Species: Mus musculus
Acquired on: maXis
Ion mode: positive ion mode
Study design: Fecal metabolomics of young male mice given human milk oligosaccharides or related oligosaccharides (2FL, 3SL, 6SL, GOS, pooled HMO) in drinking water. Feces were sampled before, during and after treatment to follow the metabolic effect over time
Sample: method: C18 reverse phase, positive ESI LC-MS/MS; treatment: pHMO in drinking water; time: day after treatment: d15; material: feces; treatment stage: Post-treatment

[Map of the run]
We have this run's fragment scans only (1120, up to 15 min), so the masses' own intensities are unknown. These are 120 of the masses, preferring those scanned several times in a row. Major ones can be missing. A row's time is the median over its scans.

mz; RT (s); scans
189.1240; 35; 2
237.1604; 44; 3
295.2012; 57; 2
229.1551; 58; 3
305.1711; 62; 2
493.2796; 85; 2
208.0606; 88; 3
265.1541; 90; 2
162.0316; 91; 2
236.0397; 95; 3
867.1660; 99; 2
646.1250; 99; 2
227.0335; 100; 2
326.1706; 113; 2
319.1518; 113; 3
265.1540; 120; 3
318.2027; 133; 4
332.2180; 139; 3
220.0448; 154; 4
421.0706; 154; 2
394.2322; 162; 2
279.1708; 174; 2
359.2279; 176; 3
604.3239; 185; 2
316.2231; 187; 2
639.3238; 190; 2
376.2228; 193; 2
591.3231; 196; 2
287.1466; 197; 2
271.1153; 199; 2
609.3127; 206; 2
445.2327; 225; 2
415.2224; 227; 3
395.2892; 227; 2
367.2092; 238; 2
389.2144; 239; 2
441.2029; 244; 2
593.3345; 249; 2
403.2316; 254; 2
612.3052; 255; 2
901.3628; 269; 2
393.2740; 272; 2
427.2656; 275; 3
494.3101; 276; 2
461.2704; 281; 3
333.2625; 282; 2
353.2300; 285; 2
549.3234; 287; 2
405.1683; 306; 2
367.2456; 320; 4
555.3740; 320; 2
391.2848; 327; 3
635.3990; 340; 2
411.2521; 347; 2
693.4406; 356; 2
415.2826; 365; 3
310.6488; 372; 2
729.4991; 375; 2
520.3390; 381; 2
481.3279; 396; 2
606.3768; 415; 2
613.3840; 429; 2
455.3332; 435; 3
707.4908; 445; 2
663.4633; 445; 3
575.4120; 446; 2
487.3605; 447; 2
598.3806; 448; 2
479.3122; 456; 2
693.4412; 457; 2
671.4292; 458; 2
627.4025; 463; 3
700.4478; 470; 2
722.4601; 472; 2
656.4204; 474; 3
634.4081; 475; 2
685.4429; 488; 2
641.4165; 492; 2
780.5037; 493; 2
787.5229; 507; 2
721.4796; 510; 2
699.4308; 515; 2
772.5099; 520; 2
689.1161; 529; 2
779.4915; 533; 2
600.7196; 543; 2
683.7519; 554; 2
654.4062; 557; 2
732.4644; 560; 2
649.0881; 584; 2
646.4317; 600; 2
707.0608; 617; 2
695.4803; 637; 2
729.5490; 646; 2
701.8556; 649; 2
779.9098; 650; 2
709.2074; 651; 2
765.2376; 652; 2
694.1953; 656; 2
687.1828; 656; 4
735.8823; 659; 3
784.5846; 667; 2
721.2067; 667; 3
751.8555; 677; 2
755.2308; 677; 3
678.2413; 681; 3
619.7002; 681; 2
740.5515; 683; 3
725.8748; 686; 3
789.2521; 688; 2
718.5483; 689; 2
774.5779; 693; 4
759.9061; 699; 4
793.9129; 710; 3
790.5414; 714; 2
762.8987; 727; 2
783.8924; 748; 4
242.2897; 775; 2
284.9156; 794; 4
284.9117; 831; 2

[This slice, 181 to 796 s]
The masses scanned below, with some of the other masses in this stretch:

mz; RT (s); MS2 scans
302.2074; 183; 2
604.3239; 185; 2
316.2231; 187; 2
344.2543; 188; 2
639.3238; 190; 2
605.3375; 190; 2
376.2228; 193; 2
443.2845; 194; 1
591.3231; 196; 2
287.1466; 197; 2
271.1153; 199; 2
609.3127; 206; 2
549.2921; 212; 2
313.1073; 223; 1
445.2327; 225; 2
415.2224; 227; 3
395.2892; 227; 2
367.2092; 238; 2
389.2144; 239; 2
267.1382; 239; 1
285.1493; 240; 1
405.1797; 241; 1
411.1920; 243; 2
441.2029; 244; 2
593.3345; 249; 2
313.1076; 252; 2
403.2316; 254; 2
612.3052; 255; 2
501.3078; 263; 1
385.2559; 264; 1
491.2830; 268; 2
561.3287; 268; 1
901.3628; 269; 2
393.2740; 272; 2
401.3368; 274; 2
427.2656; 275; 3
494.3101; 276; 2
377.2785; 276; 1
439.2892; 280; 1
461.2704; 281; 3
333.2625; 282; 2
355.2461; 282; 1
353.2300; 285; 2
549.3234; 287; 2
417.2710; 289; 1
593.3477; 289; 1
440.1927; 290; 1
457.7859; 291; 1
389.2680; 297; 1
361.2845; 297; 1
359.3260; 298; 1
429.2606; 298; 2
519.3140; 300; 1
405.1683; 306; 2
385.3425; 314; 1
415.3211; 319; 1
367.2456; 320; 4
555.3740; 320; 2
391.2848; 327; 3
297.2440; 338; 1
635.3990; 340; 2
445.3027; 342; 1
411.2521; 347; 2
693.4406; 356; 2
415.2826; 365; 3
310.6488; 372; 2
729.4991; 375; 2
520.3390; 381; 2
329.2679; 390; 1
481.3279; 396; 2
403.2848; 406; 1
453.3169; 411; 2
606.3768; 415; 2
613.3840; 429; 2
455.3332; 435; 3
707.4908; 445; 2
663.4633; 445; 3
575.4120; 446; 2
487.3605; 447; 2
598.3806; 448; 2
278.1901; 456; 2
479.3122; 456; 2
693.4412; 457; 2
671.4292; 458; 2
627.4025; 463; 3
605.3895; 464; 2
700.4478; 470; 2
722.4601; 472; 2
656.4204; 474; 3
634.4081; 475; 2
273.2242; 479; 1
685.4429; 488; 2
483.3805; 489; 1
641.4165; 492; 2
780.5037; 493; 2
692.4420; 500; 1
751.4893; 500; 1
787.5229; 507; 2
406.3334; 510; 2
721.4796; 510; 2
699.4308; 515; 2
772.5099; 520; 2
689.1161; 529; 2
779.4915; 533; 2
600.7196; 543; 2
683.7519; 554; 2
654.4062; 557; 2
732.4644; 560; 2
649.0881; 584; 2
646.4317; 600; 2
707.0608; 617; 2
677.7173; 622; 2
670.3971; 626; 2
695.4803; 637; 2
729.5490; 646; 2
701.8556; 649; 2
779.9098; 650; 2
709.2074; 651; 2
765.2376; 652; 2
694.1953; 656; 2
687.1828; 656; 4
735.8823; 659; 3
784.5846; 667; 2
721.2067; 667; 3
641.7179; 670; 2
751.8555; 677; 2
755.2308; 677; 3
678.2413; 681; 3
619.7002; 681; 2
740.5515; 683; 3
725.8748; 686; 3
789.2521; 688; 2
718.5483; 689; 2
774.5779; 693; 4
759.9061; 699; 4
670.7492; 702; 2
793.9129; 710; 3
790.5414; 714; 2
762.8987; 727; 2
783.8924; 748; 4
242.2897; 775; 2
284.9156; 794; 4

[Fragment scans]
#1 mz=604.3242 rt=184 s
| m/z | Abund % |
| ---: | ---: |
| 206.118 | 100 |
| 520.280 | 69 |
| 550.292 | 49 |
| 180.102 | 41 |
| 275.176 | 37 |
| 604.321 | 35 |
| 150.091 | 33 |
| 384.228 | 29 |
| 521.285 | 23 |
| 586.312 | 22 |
Losses from the precursor: H2O to 586.312, 3 H2O to 550.292. Candidate ion formulas, none certain: C29H51NO10P+ 0.61; C34H47NNaO7+ 0.12. Top candidate: [M+H]+ of C29H50NO10P. If C29H51NO10P+: fragments: 586.312 C29H49NO9P+, 550.292 C29H45NO7P+, 520.280 C28H43NO6P+, 384.228 C20H35NO4P+, 275.176 C14H28O3P+, 206.118 C12H16NO2+, 180.102 C10H14NO2+, 150.091 C9H12NO+.

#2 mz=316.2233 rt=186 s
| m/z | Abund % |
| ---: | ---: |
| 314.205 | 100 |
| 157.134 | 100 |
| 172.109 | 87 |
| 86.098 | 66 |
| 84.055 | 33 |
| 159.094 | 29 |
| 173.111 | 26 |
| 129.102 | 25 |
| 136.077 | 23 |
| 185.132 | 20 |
Ion formula probably C15H30N3O4+. The call may need more than this one scan.

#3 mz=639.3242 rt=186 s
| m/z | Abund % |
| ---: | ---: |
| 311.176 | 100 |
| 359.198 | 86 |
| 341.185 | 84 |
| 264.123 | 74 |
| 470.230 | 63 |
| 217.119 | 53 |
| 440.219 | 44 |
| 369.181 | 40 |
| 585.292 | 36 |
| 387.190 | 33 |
Ion C30H47N4O11+, likely [M+H]+ of C30H46N4O11; structure open. (p = 0.89).
Candidates for C30H46N4O11 [M+H]+, with the chance of each:
- CC(C)CC(NC(=O)C(Cc1ccccc1)NCC(=O)C(O)C(O)C(O)CO)C(=O)NC(C(=O)N1CCCC1C(=O)O)C(C)O (in silico) 0.15
- something else 0.85
Peaks:
- 217.119: C9H17N2O4+
- 264.123: C14H18NO4+
- 311.176: C19H23N2O2+
- 341.185: C20H25N2O3+
- 359.198: C20H27N2O4+
- 369.181: C21H25N2O4+
- 585.292: C30H41N4O8+ loss of 3 H2O

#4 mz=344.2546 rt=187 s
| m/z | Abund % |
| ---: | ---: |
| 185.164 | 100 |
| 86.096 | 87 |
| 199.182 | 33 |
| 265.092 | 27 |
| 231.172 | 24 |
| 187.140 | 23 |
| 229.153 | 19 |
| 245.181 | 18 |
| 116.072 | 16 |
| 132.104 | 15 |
Ion formula probably C17H34N3O4+. (p = 0.52).
Candidates for C17H33N3O4 [M+H]+, with the chance of each:
- Val-Ile-Ile, CCC(C)C(NC(=O)C(NC(=O)C(N)C(C)C)C(C)CC)C(=O)O 0.07
- Ile-Ile-Val, CCC(C)C(N)C(=O)NC(C(=O)NC(C(=O)O)C(C)C)C(C)CC 0.05
- Leu-Val-Ile, CCC(C)C(NC(=O)C(NC(=O)C(N)CC(C)C)C(C)C)C(=O)O 0.05
- Ile-Val-Ile, CCC(C)C(N)C(=O)NC(C(=O)NC(C(=O)O)C(C)CC)C(C)C 0.04
- Ile-Val-Leu, CCC(C)C(N)C(=O)NC(C(=O)NC(CC(C)C)C(=O)O)C(C)C 0.04
- something else 0.75
Peaks:
- 86.096: C5H12N+
- 185.164: C10H21N2O+
- 199.182: C11H23N2O+
- 229.153: C11H21N2O3+
- 231.172: C11H23N2O3+

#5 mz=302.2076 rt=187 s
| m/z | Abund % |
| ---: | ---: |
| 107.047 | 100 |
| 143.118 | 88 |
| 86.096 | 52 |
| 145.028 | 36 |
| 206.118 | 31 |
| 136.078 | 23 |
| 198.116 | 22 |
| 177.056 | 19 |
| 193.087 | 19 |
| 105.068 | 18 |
Ion formula probably C14H28N3O4+. This scan alone may not settle the call. (p = 0.71).
Candidates for C14H27N3O4 [M+H]+, with the chance of each:
- Gly-Leu-Ile, CCC(C)C(NC(=O)C(CC(C)C)NC(=O)CN)C(=O)O 0.10
- Gly-Ile-Ile, CCC(C)C(NC(=O)C(NC(=O)CN)C(C)CC)C(=O)O 0.09
- Val-Ala-Ile, CCC(C)C(NC(=O)C(C)NC(=O)C(N)C(C)C)C(=O)O 0.08
- Gly-Ile-Leu, CCC(C)C(NC(=O)CN)C(=O)NC(CC(C)C)C(=O)O 0.05
- Ala-Val-Ile, CCC(C)C(NC(=O)C(NC(=O)C(C)N)C(C)C)C(=O)O 0.04
- something else 0.64
Peaks:
- 86.096: C5H12N+
- 143.118: C7H15N2O+
- 145.028: C9H5O2+
- 206.118: C12H16NO2+

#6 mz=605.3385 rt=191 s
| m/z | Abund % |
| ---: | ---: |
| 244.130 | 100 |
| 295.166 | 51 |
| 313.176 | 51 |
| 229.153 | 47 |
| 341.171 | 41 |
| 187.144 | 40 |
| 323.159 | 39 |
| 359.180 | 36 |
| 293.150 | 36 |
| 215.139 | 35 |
Ion formula probably C27H49N4O11+. (p = 0.65).
Peaks:
- 187.144: C9H19N2O2+
- 215.139: C10H19N2O3+
- 229.153: C11H21N2O3+
- 244.130: C10H18N3O4+
- 293.150: C15H21N2O4+
- 295.166: C15H23N2O4+
- 313.176: C15H25N2O5+
- 341.171: C16H25N2O6+
- 359.180: C16H27N2O7+

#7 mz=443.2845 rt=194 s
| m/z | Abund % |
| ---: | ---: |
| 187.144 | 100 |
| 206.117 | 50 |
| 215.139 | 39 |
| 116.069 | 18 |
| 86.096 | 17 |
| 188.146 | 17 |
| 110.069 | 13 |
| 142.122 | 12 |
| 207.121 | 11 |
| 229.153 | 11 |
Ion C21H39N4O6+, likely [M+H]+ of C21H38N4O6; structure open. (p = 0.92).
Candidates for C21H38N4O6 [M+H]+, with the chance of each:
- CCC(C)C(NC(=O)C(N)C(C)O)C(=O)NC(CC(C)C)C(=O)N1CCCC1C(=O)O (in silico) 0.05
- CCC(C)C(NC(=O)C(CC(C)C)NC(=O)C(N)C(C)O)C(=O)N1CCCC1C(=O)O (in silico) 0.04
- CC(C)CC(NC(=O)C(N)C(C)O)C(=O)NC(CC(C)C)C(=O)N1CCCC1C(=O)O (in silico) 0.04
- something else 0.87
Peaks:
- 86.096: C5H12N+
- 142.122: C8H16NO+
- 187.144: C9H19N2O2+
- 206.117: C12H16NO2+
- 215.139: C10H19N2O3+

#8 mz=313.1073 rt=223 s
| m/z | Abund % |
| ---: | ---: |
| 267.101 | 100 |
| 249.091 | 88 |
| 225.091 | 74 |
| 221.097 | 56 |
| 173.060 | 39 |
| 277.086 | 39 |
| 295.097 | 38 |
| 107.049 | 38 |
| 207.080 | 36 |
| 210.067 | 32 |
Ion C18H17O5+, likely [M+H]+ of C18H16O5; structure open. (p = 0.89).
Peaks:
- 107.049: C7H7O+
- 173.060: C11H9O2+
- 207.080: C15H11O+
- 221.097: C16H13O+ loss of C2H4O4
- 225.091: C15H13O2+ loss of C3H4O3
- 249.091: C17H13O2+ loss of CH2O2 + H2O
- 267.101: C17H15O3+ loss of CH2O2
- 277.086: C18H13O3+ loss of 2 H2O
- 295.097: C18H15O4+ loss of H2O

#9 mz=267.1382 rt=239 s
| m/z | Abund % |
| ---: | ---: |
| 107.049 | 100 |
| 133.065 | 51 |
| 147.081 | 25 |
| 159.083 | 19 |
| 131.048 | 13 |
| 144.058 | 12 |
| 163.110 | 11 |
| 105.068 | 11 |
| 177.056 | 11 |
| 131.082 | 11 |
The ion is C18H19O2+. (p = 0.94).
Peaks:
- 107.049: C7H7O+
- 131.048: C9H7O+
- 133.065: C9H9O+
- 147.081: C10H11O+

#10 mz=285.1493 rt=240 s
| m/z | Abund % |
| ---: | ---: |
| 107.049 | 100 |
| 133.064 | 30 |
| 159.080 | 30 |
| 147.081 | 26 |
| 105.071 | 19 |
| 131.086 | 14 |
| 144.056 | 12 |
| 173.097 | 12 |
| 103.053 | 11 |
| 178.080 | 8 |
The ion is C18H21O3+. (p = 1.00).
Peaks:
- 103.053: C8H7+
- 105.071: C8H9+
- 107.049: C7H7O+
- 131.086: C10H11+
- 133.064: C9H9O+
- 147.081: C10H11O+
- 159.080: C11H11O+
- 173.097: C12H13O+

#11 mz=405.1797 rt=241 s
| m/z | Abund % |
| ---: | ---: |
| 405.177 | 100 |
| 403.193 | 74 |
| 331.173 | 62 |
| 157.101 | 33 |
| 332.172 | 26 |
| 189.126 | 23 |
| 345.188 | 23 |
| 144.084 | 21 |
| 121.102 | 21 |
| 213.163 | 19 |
Fragments with one fitting formula: 157.101 C12H13+, 121.102 C9H13+.

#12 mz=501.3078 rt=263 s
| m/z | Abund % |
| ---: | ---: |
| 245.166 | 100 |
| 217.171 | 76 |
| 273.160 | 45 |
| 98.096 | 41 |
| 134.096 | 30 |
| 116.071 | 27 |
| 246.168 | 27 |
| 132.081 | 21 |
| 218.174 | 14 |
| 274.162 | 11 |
Fragments with one fitting formula: 134.096 C9H12N+, 132.081 C9H10N+, 116.071 C5H10NO2+, 98.096 C6H12N+.

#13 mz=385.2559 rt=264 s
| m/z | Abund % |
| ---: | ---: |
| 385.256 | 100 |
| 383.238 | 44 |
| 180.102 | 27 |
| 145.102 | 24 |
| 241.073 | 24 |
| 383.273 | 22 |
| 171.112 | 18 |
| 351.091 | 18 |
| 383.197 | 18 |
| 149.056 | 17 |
Fragments with one fitting formula: 145.102 C11H13+.

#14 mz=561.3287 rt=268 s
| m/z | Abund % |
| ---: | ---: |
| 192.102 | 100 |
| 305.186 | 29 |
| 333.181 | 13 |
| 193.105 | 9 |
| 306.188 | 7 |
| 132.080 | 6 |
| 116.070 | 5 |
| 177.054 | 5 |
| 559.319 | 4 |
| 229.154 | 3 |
Ion formula probably C29H45N4O7+. (p = 0.62).
Peaks:
- 116.070: C5H10NO2+
- 132.080: C9H10N+
- 177.054: C10H9O3+
- 192.102: C11H14NO2+
- 305.186: C17H25N2O3+
- 333.181: C18H25N2O4+

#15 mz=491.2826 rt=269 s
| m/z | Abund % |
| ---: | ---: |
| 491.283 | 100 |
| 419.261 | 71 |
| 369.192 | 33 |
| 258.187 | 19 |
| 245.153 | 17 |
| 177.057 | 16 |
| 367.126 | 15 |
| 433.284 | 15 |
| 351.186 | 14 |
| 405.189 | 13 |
Unknown.

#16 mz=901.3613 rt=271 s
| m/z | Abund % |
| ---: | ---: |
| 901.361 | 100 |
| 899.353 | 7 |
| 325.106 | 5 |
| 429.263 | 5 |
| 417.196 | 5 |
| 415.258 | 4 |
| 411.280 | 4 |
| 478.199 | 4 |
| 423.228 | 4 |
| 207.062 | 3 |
Ion formula probably C48H54N4NaO12+. Another ion of the same compound would help confirm this. (p = 0.68)

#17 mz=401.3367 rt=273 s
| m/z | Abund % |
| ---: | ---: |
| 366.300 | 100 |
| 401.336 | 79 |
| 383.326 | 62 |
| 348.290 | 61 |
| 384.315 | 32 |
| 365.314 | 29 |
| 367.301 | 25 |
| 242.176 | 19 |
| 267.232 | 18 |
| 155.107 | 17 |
Ion C22H45N2O4+, likely [M+H]+ of C22H44N2O4; structure open. (p = 0.88).
Peaks:
- 155.107: C9H15O2+
- 242.176: C13H24NO3+
- 267.232: C17H31O2+
- 348.290: C22H38NO2+ loss of 2 H2O + NH3
- 365.314: C22H41N2O2+ loss of 2 H2O
- 366.300: C22H40NO3+ loss of H2O + NH3
- 383.326: C22H43N2O3+ loss of H2O
- 401.336: precursor

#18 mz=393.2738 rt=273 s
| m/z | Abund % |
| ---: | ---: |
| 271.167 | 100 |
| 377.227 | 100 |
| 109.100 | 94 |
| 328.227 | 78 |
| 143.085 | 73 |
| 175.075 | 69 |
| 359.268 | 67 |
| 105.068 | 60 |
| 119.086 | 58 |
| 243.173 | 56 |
Ion formula probably C22H37N2O4+. This scan alone may not settle the call. (p = 0.78).
Peaks:
- 109.100: C8H13+
- 119.086: C9H11+
- 143.085: C11H11+
- 175.075: C11H11O2+
- 243.173: C17H23O+
- 271.167: C13H23N2O4+
- 328.227: C21H30NO2+

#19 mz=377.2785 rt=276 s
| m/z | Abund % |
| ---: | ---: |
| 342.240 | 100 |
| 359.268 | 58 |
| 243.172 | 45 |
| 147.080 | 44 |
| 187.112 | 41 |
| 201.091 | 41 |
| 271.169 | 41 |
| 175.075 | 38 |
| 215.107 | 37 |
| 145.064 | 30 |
Ion formula probably C22H37N2O3+. This scan alone may not settle the call. (p = 0.73).
Peaks:
- 145.064: C10H9O+
- 147.080: C10H11O+
- 175.075: C11H11O2+
- 187.112: C13H15O+
- 201.091: C13H13O2+
- 243.172: C12H23N2O3+
- 342.240: C22H32NO2+ loss of H2O + NH3
- 359.268: C22H35N2O2+ loss of H2O

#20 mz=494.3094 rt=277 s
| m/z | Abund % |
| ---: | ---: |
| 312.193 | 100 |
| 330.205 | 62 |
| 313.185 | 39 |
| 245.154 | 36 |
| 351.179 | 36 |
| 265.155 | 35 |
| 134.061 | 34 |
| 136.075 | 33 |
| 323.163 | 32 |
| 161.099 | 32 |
Ion formula probably C27H44NO7+. This scan alone may not settle the call. (p = 0.68).
Peaks:
- 136.075: C8H10NO+
- 245.154: C16H21O2+
- 330.205: C20H28NO3+
- 351.179: C19H27O6+

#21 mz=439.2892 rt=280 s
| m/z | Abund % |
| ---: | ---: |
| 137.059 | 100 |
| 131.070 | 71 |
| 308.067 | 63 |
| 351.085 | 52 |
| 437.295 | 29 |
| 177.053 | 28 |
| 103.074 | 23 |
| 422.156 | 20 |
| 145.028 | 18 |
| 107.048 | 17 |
No confident match or formula.

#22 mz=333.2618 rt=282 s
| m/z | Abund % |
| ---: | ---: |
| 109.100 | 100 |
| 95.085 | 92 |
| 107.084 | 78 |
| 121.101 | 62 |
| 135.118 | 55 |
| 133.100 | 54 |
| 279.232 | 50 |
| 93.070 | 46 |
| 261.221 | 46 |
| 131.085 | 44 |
Ion formula probably C18H37O5+. This scan alone may not settle the call. (p = 0.82).
Peaks:
- 93.070: C7H9+
- 95.085: C7H11+
- 109.100: C8H13+
- 121.101: C9H13+
- 131.085: C10H11+
- 133.100: C10H13+
- 135.118: C10H15+
- 261.221: C18H29O+
- 279.232: C18H31O2+ loss of 3 H2O

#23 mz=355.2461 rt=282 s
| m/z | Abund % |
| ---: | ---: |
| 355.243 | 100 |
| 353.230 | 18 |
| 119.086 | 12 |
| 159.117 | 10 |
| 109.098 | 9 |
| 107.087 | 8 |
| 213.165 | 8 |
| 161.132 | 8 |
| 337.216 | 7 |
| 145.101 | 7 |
Fragments with one fitting formula: 161.132 C12H17+, 159.117 C12H15+, 145.101 C11H13+, 119.086 C9H11+.

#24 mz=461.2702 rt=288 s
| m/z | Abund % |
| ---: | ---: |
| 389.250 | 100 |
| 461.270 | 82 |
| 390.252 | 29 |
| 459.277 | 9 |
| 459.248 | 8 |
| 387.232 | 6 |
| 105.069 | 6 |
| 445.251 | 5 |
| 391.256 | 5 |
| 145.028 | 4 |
Ion formula probably C21H42NaO9+. This scan alone may not settle the call. (p = 0.79).
Candidates for C21H42O9 [M+Na]+, with the chance of each:
- CC(O)COC(C)COC(C)COC(C)COC(C)COC(C)COCCC(=O)O 0.17
- CC(O)COC(C)COC(C)COC(C)COC(C)COC(C)COC(C)C(=O)O (in silico) 0.08
- something else 0.75
Peaks:
- 105.069: C8H9+
- 145.028: C9H5O2+
- 387.232: C18H36NaO7+ loss of C3H6O2
- 461.270: precursor

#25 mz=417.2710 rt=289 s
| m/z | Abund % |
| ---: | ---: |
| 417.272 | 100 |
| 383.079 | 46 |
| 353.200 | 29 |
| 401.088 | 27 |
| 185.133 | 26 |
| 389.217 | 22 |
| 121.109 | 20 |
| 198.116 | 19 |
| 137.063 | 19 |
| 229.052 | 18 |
No confident match or formula.

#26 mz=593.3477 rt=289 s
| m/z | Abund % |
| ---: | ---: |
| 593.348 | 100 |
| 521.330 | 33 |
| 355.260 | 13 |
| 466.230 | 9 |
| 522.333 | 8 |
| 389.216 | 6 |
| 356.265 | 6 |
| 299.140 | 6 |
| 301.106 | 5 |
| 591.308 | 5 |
Unassigned.

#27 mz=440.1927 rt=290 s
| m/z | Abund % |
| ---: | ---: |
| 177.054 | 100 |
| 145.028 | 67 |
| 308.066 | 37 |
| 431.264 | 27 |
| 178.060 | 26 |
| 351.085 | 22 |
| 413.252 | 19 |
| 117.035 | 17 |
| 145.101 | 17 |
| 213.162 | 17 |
Ion formula probably C21H30NO9+. (p = 0.56).
Peaks:
- 117.035: C8H5O+
- 145.028: C9H5O2+
- 145.101: C11H13+
- 177.054: C10H9O3+

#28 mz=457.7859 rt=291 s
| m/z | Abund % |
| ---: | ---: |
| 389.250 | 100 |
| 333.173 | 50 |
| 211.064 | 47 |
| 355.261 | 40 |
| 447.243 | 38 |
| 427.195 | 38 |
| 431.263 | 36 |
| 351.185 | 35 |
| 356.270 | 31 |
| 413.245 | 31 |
Unassigned.

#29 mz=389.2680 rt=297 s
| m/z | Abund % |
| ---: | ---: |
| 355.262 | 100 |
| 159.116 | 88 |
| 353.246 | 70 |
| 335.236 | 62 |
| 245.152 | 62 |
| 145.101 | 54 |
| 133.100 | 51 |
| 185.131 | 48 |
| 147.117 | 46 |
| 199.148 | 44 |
The ion is C24H37O4+. (p = 1.00).
Peaks:
- 133.100: C10H13+
- 145.101: C11H13+
- 147.117: C11H15+
- 159.116: C12H15+
- 185.131: C14H17+
- 199.148: C15H19+
- 245.152: C16H21O2+
- 335.236: C24H31O+ loss of 3 H2O
- 353.246: C24H33O2+ loss of 2 H2O

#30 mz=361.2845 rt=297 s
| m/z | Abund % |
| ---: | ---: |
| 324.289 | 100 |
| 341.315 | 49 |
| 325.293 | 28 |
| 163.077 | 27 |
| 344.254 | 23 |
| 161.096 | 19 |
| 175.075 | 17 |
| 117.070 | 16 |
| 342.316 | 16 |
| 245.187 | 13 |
The ion is C22H37N2O2+. This scan alone may not settle the call. Much of the strong signal is not assigned to this ion.

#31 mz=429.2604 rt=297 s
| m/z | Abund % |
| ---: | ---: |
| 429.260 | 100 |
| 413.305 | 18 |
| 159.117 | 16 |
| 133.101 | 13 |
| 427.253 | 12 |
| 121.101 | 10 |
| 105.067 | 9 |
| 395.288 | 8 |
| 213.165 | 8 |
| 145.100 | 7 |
The ion is C24H38NaO5+. This scan alone may not settle the call.

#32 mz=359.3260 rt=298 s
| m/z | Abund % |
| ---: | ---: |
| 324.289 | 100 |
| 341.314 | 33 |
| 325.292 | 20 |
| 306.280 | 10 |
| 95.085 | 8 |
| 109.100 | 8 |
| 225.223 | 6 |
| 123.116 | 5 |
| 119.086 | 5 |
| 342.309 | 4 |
Ion formula probably C20H43N2O3+. This scan alone may not settle the call. (p = 0.85).
Peaks:
- 95.085: C7H11+
- 109.100: C8H13+
- 119.086: C9H11+
- 123.116: C9H15+
- 225.223: C15H29O+
- 306.280: C20H36NO+ loss of 2 H2O + NH3
- 324.289: C20H38NO2+ loss of H2O + NH3
- 341.314: C20H41N2O2+ loss of H2O

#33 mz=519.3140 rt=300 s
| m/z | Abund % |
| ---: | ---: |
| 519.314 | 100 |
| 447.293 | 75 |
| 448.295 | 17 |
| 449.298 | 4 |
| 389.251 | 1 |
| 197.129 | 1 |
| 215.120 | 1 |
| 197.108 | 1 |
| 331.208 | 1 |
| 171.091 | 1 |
Ion C24H48NaO10+, likely [M+Na]+ of C24H48O10; structure open. This scan alone may not settle the call. (p = 0.79).
Candidates for C24H48O10 [M+Na]+, with the chance of each:
- CC(O)COC(C)COC(C)COC(C)COC(C)COC(C)COC(C)COCCC(=O)O 0.16
- CC(O)COC(C)COC(C)COC(C)COC(C)COC(C)COC(C)COC(C)C(=O)O (in silico) 0.03
- something else 0.81

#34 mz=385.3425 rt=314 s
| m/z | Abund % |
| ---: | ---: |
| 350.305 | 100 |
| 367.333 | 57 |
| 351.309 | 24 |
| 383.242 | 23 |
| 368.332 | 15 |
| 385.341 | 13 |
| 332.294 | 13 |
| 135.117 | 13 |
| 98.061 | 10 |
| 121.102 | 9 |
Ion formula probably C22H45N2O3+. (p = 0.69).
Peaks:
- 98.061: C5H8NO+
- 121.102: C9H13+
- 135.117: C10H15+
- 332.294: C22H38NO+ loss of 2 H2O + NH3
- 350.305: C22H40NO2+ loss of H2O + NH3
- 367.333: C22H43N2O2+ loss of H2O
- 385.341: precursor

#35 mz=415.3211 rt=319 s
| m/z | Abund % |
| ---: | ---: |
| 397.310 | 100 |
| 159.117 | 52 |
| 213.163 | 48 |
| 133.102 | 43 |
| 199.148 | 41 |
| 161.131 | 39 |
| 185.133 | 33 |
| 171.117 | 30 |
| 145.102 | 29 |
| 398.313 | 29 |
The ion is C27H43O3+. (p = 1.00).
Peaks:
- 133.102: C10H13+
- 145.102: C11H13+
- 159.117: C12H15+
- 161.131: C12H17+
- 171.117: C13H15+
- 185.133: C14H17+
- 199.148: C15H19+
- 213.163: C16H21+
- 397.310: C27H41O2+ loss of H2O

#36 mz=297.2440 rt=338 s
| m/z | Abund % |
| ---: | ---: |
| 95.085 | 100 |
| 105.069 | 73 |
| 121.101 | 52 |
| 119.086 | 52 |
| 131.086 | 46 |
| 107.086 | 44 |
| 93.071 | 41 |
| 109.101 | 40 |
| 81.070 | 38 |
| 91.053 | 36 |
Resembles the [M+H-2H2O]+ spectrum of FA 18:2;O3 (m/z 293.2111); the precursor differs by +H4. (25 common, 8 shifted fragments) That gives C18H33O3+. The formula is firmer than the structure.
Peaks:
- 81.070: C6H9+
- 91.053: C7H7+
- 95.085: C7H11+
- 105.069: C8H9+
- 107.086: C8H11+
- 109.101: C8H13+
- 119.086: C9H11+
- 121.101: C9H13+
- 131.086: C10H11+

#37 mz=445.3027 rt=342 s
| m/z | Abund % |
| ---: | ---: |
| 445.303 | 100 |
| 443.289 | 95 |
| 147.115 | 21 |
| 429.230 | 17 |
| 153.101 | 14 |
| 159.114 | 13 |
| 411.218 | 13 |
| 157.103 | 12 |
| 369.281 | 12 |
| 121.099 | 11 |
No annotation.

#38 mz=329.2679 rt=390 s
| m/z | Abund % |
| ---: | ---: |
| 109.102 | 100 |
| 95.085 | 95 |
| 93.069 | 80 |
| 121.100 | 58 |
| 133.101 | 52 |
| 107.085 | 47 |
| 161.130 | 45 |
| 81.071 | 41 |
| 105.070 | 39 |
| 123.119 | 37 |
Ion C19H37O4+, likely [M+H]+ of C19H36O4; structure open. (p = 0.78).
Peaks:
- 81.071: C6H9+
- 93.069: C7H9+
- 95.085: C7H11+
- 105.070: C8H9+
- 107.085: C8H11+
- 109.102: C8H13+
- 121.100: C9H13+
- 133.101: C10H13+

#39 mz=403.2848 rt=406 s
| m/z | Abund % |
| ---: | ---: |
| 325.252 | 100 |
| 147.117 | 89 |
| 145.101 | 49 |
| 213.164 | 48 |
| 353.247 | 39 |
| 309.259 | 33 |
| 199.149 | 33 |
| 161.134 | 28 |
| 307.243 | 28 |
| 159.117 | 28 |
Level 3: related to the [M+H-H2O]+ ion of 3-alpha-7-beta-12-keto, CC(CCC(=O)O)C1CCC2C3C(O)CC4CC(O)CCC4(C)C3CC(=O)C12C, with +CH2 (+14.0157 Da). 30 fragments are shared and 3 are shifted. Ion formula C25H39O4+. The formula is firmer than the structure.
Peaks:
- 145.101: C11H13+
- 147.117: C11H15+
- 159.117: C12H15+
- 199.149: C15H19+
- 213.164: C16H21+
- 307.243: C23H31+
- 325.252: C23H33O+ loss of C2H6O3
- 353.247: C24H33O2+

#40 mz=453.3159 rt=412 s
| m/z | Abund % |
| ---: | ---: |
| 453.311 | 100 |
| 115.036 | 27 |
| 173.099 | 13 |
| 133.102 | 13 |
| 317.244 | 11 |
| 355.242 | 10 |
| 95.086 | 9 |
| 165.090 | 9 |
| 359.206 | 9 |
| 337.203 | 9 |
Fragments with one fitting formula: 133.102 C10H13+, 95.086 C7H11+.

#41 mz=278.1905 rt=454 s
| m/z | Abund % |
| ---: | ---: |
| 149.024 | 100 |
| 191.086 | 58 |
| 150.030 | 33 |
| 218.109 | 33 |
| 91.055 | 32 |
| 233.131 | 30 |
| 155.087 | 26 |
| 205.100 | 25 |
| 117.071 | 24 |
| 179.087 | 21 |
The ion is C20H24N+.

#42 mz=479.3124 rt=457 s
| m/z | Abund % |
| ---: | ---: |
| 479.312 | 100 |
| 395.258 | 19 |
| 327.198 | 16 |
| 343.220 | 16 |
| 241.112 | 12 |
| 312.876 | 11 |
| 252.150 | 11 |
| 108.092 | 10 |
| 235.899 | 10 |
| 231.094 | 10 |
Ion formula probably C29H44NaO4+. This scan alone may not settle the call.

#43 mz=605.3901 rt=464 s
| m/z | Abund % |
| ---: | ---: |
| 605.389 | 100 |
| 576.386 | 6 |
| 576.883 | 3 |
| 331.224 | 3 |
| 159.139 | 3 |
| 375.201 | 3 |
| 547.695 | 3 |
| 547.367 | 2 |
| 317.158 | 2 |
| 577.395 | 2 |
Losses from the precursor: CO to 577.395. Fragments with one fitting formula: 159.139 C9H19O2+.

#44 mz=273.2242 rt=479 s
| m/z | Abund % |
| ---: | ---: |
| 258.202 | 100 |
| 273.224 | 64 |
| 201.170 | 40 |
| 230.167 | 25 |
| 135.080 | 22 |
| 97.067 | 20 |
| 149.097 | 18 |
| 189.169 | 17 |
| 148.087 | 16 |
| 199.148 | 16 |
Fragments with one fitting formula: 149.097 C10H13O+.

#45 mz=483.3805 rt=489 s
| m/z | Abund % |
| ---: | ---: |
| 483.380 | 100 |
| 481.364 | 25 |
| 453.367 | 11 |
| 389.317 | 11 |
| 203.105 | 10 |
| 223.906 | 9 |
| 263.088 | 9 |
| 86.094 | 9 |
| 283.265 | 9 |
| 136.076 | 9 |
Losses from the precursor: CH2O to 453.367. Candidate ion formulas, none certain: C27H51N2O5+ 0.11.

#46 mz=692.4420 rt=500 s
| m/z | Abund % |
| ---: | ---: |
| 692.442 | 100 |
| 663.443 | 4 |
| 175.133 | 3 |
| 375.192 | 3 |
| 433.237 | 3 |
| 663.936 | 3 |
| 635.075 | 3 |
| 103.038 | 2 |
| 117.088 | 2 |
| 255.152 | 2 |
Fragments with one fitting formula: 103.038 C4H7O3+.

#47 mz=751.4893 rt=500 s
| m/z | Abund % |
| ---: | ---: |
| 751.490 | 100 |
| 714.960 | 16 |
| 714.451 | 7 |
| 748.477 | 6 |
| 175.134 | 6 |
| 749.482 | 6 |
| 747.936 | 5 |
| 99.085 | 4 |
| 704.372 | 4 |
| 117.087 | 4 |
Unassigned.

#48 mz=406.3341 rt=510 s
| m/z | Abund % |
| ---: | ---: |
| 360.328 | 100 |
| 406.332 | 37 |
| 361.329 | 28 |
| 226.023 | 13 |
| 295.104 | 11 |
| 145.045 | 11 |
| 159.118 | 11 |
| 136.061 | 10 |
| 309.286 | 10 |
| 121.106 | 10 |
The ion is C25H44NO3+. This scan alone may not settle the call.

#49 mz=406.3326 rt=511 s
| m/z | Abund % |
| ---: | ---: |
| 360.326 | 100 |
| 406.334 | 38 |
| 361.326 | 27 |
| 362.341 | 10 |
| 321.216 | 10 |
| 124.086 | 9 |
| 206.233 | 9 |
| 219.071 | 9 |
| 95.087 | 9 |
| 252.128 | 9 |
The ion is C25H44NO3+. (p = 0.95).
Peaks:
- 360.326: C24H42NO+ loss of CH2O2
- 362.341: C24H44NO+ loss of CO2
- 406.334: precursor

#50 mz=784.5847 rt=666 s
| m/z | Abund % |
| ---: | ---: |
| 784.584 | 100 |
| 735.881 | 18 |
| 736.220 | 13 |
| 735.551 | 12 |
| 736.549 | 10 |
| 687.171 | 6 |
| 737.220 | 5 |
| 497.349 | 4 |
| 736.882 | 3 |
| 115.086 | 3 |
Fragments with one fitting formula: 115.086 C5H11N2O+.

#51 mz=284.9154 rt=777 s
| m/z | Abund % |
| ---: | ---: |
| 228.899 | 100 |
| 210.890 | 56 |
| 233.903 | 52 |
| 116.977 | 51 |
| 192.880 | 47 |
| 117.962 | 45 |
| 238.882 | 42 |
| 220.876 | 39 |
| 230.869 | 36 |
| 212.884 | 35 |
Likely inorganic or metal-containing ion. This scan alone may not settle the call. (p = 0.77)

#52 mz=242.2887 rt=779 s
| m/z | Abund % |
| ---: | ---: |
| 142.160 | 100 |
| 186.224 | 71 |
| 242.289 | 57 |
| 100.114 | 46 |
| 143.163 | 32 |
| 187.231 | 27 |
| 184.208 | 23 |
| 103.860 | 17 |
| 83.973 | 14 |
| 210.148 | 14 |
No annotation.

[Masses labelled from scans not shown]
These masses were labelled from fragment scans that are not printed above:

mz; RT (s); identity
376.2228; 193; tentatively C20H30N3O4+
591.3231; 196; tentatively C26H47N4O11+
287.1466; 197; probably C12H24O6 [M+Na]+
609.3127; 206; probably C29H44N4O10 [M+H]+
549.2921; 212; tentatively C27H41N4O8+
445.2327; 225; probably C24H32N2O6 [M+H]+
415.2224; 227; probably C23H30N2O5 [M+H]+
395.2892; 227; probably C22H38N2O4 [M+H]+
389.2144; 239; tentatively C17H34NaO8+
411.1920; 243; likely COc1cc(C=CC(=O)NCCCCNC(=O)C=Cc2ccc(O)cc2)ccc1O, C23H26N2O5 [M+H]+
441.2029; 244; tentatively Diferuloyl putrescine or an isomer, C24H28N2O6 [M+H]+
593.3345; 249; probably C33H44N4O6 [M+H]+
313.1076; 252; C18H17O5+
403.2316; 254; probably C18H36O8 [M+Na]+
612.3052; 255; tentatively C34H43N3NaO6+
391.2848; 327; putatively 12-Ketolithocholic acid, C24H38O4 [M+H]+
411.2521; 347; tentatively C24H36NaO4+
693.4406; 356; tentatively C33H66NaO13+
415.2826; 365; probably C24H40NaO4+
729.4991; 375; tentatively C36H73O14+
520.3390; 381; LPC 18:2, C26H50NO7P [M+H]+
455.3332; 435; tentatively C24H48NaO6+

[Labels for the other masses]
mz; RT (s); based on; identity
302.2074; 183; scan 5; tentatively C14H28N3O4+
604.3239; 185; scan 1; unassigned
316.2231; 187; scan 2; tentatively C15H30N3O4+
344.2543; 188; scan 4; tentatively C17H34N3O4+
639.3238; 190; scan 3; probably C30H46N4O11 [M+H]+
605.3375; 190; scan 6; tentatively C27H49N4O11+
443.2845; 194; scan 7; probably C21H38N4O6 [M+H]+
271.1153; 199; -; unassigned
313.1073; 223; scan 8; probably C18H16O5 [M+H]+
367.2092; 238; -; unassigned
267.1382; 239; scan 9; C18H19O2+
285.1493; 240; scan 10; C18H21O3+
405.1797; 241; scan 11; unassigned
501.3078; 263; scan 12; unassigned
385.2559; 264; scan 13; unassigned
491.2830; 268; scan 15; unassigned
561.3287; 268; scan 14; tentatively C29H45N4O7+
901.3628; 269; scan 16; tentatively C48H54N4NaO12+
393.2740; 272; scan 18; tentatively C22H37N2O4+
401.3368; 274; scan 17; probably C22H44N2O4 [M+H]+
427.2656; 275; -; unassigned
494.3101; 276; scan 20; tentatively C27H44NO7+
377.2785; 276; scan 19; tentatively C22H37N2O3+
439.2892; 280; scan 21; unassigned
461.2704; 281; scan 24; tentatively C21H42NaO9+
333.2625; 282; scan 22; tentatively C18H37O5+
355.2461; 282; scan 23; unassigned
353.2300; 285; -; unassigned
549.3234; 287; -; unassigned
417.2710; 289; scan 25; unassigned
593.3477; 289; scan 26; unassigned
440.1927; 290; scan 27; tentatively C21H30NO9+
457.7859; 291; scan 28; unassigned
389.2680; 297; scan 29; C24H37O4+
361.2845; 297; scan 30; probably C22H37N2O2+ (the spectrum may be mixed)
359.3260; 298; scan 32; tentatively C20H43N2O3+
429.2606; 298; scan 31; probably C24H38NaO5+
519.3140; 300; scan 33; probably C24H48O10 [M+Na]+
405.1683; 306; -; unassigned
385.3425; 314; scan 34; tentatively C22H45N2O3+
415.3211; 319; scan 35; C27H43O3+
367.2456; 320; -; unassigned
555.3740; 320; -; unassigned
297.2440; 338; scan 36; C18H33O3+
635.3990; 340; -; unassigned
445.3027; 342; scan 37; unassigned
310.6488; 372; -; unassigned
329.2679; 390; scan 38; probably C19H36O4 [M+H]+
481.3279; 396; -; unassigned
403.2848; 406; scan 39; C25H39O4+
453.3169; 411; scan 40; unassigned
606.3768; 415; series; likely an ethoxylated polymer, one of a series with steps of C2H4O
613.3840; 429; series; likely an ethoxylated polymer, one of a series with steps of C2H4O
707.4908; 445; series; likely an ethoxylated polymer, one of a series with steps of C2H4O
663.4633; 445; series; likely an ethoxylated polymer, one of a series with steps of C2H4O
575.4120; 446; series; likely an ethoxylated polymer, one of a series with steps of C2H4O
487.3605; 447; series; likely an ethoxylated polymer, one of a series with steps of C2H4O
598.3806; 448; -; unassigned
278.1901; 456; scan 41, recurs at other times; probably C20H24N+ (perhaps background, or a peak's tail)
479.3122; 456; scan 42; tentatively C29H44NaO4+
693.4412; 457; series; likely an ethoxylated polymer, one of a series with steps of C2H4O
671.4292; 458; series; likely an ethoxylated polymer, one of a series with steps of C2H4O
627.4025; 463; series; likely an ethoxylated polymer, one of a series with steps of C2H4O
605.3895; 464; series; likely an ethoxylated polymer, one of a series with steps of C2H4O
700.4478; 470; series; likely an ethoxylated polymer, one of a series with steps of C2H4O
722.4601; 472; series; likely an ethoxylated polymer, one of a series with steps of C2H4O
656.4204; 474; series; likely an ethoxylated polymer, one of a series with steps of C2H4O
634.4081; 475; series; likely an ethoxylated polymer, one of a series with steps of C2H4O
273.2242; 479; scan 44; unassigned
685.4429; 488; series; likely an ethoxylated polymer, one of a series with steps of C2H4O
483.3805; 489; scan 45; unassigned
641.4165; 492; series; likely an ethoxylated polymer, one of a series with steps of C2H4O
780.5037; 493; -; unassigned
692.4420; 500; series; likely an ethoxylated polymer, one of a series with steps of C2H4O
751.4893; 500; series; likely an ethoxylated polymer, one of a series with steps of C2H4O
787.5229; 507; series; likely an ethoxylated polymer, one of a series with steps of C2H4O
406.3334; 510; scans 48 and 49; probably C25H44NO3+
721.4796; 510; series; likely an ethoxylated polymer, one of a series with steps of C2H4O
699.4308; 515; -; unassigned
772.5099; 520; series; likely an ethoxylated polymer, one of a series with steps of C2H4O
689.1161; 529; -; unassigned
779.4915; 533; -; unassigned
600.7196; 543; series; likely an ethoxylated polymer, one of a series with steps of C2H4O
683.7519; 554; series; likely an ethoxylated polymer, one of a series with steps of C2H4O
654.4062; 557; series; likely an ethoxylated polymer, one of a series with steps of C2H4O
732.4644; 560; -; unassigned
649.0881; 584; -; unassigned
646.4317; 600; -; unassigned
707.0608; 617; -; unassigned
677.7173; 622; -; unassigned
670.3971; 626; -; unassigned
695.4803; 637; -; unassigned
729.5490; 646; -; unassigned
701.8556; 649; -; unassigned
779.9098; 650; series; likely an ethoxylated polymer, one of a series with steps of C2H4O
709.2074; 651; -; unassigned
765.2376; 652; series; likely an ethoxylated polymer, one of a series with steps of C2H4O
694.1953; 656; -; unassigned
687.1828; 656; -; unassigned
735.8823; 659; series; likely an ethoxylated polymer, one of a series with steps of C2H4O
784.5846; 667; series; likely an ethoxylated polymer, one of a series with steps of C2H4O
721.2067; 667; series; likely an ethoxylated polymer, one of a series with steps of C2H4O
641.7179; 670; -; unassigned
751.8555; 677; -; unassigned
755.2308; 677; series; likely an ethoxylated polymer, one of a series with steps of C2H4O
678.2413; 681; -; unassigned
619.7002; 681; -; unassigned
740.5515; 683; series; likely an ethoxylated polymer, one of a series with steps of C2H4O
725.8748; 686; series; likely an ethoxylated polymer, one of a series with steps of C2H4O
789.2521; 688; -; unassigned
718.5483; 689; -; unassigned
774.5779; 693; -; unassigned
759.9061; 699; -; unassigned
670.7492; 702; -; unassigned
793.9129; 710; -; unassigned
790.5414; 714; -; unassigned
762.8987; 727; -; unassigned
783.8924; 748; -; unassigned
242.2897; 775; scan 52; unassigned
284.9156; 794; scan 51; probably an inorganic or metal-containing ion